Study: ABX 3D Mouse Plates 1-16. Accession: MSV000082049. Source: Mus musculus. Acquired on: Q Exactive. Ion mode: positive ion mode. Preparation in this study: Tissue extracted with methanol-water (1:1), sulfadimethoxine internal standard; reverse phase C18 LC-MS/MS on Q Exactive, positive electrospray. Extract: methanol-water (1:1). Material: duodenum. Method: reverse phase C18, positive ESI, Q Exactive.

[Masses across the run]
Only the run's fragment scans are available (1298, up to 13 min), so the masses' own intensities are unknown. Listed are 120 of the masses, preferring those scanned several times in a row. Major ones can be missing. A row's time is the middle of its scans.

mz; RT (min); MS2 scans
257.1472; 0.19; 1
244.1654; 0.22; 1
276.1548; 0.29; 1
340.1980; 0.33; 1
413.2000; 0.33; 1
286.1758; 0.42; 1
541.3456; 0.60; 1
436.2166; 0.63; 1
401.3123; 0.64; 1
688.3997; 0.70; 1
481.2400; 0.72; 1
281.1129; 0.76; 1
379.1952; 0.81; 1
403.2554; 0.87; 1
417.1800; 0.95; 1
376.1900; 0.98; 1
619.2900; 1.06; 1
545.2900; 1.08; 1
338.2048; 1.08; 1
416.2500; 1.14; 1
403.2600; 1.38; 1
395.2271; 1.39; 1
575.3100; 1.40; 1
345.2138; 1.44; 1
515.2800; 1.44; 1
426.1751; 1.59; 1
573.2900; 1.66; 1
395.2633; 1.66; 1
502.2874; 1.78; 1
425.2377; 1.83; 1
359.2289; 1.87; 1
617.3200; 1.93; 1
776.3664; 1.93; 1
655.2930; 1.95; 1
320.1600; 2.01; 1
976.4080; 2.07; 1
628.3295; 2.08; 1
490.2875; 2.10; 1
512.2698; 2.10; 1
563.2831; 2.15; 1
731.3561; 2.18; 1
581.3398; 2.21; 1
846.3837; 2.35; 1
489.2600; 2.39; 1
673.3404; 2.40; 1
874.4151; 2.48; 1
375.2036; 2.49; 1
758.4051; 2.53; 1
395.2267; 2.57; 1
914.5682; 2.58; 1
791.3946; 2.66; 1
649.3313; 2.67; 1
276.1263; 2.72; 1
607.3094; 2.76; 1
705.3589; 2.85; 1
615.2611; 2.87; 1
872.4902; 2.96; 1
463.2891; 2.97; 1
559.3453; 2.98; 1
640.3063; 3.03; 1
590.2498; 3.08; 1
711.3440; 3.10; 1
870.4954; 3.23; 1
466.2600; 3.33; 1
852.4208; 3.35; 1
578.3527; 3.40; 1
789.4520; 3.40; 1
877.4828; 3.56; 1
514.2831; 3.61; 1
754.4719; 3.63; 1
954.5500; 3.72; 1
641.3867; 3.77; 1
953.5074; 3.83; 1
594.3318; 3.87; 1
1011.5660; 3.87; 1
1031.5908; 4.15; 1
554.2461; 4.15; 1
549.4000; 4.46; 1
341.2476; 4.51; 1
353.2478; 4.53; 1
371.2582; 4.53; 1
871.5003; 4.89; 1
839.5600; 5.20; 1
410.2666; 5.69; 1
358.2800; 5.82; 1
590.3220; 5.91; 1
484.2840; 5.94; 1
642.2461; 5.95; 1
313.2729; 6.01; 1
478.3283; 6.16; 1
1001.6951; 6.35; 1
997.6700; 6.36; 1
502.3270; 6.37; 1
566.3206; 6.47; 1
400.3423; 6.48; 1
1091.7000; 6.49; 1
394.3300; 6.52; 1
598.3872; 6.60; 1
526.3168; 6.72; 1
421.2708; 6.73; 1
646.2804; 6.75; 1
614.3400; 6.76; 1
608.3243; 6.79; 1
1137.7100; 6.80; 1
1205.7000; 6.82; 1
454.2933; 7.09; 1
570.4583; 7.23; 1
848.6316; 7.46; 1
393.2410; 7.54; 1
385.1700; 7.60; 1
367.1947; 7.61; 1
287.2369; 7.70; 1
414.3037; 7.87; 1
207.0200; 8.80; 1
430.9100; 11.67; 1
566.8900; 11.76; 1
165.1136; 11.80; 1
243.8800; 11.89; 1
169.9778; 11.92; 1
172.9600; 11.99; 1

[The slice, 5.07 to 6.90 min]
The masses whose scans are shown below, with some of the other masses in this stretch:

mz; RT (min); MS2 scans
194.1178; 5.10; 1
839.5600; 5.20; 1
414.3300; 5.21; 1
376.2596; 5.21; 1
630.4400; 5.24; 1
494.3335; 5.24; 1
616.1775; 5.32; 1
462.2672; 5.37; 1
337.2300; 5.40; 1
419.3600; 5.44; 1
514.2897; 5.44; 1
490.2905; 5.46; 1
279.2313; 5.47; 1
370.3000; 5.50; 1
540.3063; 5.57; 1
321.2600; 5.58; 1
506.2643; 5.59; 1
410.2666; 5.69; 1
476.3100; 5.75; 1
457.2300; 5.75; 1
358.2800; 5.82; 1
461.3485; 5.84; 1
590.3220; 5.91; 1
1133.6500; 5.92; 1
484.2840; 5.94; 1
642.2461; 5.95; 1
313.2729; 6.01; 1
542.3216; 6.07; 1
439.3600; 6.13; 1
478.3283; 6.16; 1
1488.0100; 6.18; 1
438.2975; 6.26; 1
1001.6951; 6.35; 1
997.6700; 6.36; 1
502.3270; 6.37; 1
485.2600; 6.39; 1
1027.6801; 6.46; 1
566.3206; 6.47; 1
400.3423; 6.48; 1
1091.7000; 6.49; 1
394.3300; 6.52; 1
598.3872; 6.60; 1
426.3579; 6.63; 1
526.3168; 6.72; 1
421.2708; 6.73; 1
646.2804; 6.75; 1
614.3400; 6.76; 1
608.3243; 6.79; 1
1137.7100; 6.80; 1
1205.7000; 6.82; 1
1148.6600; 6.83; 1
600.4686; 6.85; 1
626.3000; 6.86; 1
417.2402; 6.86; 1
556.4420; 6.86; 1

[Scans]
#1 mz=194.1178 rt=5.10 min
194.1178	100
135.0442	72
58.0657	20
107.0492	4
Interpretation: Tentatively (4-carboxyphenyl)methyl-trimethylazanium, C[N+](C)(C)Cc1ccc(C(=O)O)cc1 (C11H16NO2, [M]+).
Ranked candidates for C11H16NO2 [M]+: 0.58 (4-carboxyphenyl)methyl-trimethylazanium, C[N+](C)(C)Cc1ccc(C(=O)O)cc1; 0.06 (3-carboxyphenyl)methyl-trimethylazanium, C[N+](C)(C)Cc1cccc(C(=O)O)c1; 0.36 not listed

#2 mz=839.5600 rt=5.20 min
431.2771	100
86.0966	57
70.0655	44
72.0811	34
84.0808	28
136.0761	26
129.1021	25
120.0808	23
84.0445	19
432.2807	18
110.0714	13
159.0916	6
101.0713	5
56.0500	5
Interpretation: Small ions: 136.0761 C8H10NO+, 86.0966 C5H12N+, 84.0808 C5H10N+, 72.0811 C4H10N+, 70.0655 C4H8N+. Commonly read as 136.0761 (tyrosine immonium), 86.0966 (leucine or isoleucine immonium), 84.0808 (lysine or pipecolate immonium), though other structures fit.

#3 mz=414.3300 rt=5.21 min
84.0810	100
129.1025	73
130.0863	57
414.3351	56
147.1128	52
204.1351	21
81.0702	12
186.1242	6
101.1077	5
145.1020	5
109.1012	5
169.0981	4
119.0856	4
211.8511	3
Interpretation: Small ions: 147.1128 C6H15N2O2+, 130.0863 C6H12NO2+, 101.1077 C5H13N2+, 84.0810 C5H10N+, 81.0702 C6H9+. Commonly read as 84.0810 (lysine or pipecolate immonium), though other structures fit.

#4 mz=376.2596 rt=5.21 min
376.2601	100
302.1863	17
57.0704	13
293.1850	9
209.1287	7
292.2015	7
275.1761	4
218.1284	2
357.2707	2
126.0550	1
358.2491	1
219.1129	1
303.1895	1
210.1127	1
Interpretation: Likely CC(C)(C)C(=O)Nc1cc(NC(=O)C(C)(C)C)cc(NC(=O)C(C)(C)C)c1 (C21H33N3O3, [M+H]+).
Ranked candidates for C21H33N3O3 [M+H]+: 0.74 CC(C)(C)C(=O)Nc1cc(NC(=O)C(C)(C)C)cc(NC(=O)C(C)(C)C)c1; 0.26 not listed

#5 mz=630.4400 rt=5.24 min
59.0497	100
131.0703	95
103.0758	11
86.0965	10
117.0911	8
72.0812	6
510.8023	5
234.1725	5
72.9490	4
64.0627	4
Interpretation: Ion formula probably C30H64NO12+.
Ranked candidates for C30H60O12 [M+NH4]+: 0.07 CC(O)COC(C)COC(C)COC(C)COC(C)COC(C)COC(C)COC(C)COC(C)COC(C)C(=O)O (in silico); 0.04 CC(O)COC(C)COC(C)COC(C)COC(C)COC(C)COC(C)COC(C)COC(C)COCCC(=O)O; 0.89 not listed

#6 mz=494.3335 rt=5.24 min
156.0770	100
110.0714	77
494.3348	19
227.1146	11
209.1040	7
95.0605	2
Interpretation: Tentatively CCCCCCCCCCCCCC(=O)NCC(=O)NC(C)C(=O)NC(Cc1cnc[nH]1)C(=O)O or a related isomer (C25H43N5O5, [M+H]+). Likely class: Polypeptides.

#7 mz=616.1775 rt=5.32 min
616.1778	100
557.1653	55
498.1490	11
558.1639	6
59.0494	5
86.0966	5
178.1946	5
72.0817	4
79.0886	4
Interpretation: Small ions: 86.0966 C5H12N+, 59.0494 C3H7O+.

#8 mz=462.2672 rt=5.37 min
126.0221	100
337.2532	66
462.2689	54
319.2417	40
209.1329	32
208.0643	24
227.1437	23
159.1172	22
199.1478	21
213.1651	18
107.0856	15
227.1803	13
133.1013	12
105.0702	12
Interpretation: Ion formula probably C26H40NO4S+.

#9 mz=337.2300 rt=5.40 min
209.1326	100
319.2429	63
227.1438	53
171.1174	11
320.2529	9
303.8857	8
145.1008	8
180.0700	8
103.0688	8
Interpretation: Small ions: 171.1174 C13H15+, 145.1008 C11H13+.

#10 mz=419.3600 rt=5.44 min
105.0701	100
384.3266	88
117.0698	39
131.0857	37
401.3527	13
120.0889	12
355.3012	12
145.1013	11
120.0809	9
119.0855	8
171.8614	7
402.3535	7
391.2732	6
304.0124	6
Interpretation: Small ions: 145.1013 C11H13+, 131.0857 C10H11+, 120.0809 C8H10N+, 117.0698 C9H9+, 105.0701 C8H9+.

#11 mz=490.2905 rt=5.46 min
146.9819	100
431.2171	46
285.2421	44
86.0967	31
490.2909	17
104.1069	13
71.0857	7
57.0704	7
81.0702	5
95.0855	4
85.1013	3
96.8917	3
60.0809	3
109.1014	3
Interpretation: Tentatively the lipid LPC 14:0 (C22H46NO7P, [M+Na]+).

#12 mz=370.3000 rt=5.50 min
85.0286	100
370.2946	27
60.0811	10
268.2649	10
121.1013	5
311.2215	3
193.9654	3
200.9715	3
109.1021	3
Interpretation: Small ions: 85.0286 C4H5O2+, 60.0811 C3H10N+. Commonly read as 85.0286 (the acylcarnitine marker), though other structures fit.

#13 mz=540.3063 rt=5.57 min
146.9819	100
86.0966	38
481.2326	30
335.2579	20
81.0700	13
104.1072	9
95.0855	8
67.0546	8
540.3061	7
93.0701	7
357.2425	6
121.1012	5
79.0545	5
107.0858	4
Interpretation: Tentatively the lipid LPC 18:3 (C26H48NO7P, [M+Na]+).

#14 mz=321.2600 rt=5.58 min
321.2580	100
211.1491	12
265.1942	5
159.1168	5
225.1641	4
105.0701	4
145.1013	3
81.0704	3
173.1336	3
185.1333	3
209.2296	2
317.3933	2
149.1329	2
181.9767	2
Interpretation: Small ions: 149.1329 C11H17+, 105.0701 C8H9+, 81.0704 C6H9+.

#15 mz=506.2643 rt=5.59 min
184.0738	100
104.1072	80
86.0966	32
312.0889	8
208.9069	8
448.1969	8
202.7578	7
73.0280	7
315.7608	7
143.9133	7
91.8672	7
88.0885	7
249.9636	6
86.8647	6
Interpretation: Tentatively the lipid LPC 14:0 (C22H46NO7P, [M+K]+). A better scan would help confirm this.

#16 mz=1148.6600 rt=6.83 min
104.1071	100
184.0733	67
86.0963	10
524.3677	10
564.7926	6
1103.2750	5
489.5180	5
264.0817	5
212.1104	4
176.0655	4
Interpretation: Small ions: 104.1071 C5H14NO+, 86.0963 C5H12N+. Commonly read as 104.1071 (choline), though other structures fit.

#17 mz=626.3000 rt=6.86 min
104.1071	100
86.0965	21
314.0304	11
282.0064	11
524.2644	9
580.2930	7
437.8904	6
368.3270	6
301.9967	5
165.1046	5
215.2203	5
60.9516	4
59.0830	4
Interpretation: Small ions: 104.1071 C5H14NO+, 86.0965 C5H12N+. Commonly read as 104.1071 (choline), 86.0965 (leucine or isoleucine immonium), though other structures fit.

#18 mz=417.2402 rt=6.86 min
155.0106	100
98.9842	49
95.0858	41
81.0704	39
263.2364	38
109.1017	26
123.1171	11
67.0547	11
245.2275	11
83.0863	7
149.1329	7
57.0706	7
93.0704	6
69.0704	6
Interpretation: Ion formula probably C21H38O6P+.
Ranked candidates for C21H37O6P [M+H]+: 0.43 CPA(18:2(9Z,12Z)/0:0), CCCCCC=CCC=CCCCCCCCC(=O)OCC1COP(=O)(O)O1; 0.57 not listed

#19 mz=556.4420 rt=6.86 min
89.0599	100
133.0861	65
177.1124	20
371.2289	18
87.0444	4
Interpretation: Likely Octaethylene glycol monododecyl ether, CCCCCCCCCCCCOCCOCCOCCOCCOCCOCCOCCOCCO or a close isomer (C28H58O9, [M+NH4]+).

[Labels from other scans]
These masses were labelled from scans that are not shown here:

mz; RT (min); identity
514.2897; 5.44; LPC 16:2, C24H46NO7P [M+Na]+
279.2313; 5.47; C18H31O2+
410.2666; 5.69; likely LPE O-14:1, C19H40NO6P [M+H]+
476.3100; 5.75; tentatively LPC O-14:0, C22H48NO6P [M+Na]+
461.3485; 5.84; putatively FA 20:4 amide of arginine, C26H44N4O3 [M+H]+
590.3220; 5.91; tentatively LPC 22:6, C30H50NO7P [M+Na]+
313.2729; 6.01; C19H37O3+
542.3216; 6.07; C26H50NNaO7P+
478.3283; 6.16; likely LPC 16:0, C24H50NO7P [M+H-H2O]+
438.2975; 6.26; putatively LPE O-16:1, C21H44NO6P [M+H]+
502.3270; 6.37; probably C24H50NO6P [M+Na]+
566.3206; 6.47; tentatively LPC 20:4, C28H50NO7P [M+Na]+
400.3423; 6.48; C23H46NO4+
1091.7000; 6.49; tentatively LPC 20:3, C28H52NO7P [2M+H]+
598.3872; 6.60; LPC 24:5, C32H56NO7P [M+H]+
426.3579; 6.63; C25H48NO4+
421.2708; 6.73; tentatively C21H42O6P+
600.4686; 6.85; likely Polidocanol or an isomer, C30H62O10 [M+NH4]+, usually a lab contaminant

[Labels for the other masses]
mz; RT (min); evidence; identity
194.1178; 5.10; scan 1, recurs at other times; tentatively (4-carboxyphenyl)methyl-trimethylazanium, C11H16NO2 [M]+, usually a lab contaminant (perhaps background, or a peak's tail)
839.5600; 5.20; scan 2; no label
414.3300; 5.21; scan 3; no label
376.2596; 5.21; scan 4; likely CC(C)(C)C(=O)Nc1cc(NC(=O)C(C)(C)C)cc(NC(=O)C(C)(C)C)c1, C21H33N3O3 [M+H]+, usually a lab contaminant
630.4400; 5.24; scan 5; tentatively C30H64NO12+
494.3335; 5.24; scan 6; tentatively CCCCCCCCCCCCCC(=O)NCC(=O)NC(C)C(=O)NC(Cc1cnc[nH]1)C(=O)O or an isomer, C25H43N5O5 [M+H]+
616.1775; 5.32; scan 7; no label
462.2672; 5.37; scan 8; tentatively C26H40NO4S+
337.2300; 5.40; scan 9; no label
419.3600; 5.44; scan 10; no label
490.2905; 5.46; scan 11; tentatively LPC 14:0, C22H46NO7P [M+Na]+
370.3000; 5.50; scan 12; no label
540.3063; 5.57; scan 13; tentatively LPC 18:3, C26H48NO7P [M+Na]+
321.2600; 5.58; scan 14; no label
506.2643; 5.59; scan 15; tentatively LPC 14:0, C22H46NO7P [M+K]+
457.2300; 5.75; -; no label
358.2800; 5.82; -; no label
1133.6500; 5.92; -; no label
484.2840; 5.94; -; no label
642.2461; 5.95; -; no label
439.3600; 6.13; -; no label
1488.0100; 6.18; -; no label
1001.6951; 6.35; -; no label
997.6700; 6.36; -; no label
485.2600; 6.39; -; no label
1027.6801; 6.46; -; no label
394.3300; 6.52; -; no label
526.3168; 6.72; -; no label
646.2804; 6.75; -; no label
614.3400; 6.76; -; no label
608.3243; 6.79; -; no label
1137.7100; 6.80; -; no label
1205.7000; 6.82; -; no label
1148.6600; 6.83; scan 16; no label
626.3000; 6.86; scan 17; no label
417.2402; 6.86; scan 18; tentatively C21H38O6P+
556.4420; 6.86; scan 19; likely Octaethylene glycol monododecyl ether or an isomer, C28H58O9 [M+NH4]+, usually a lab contaminant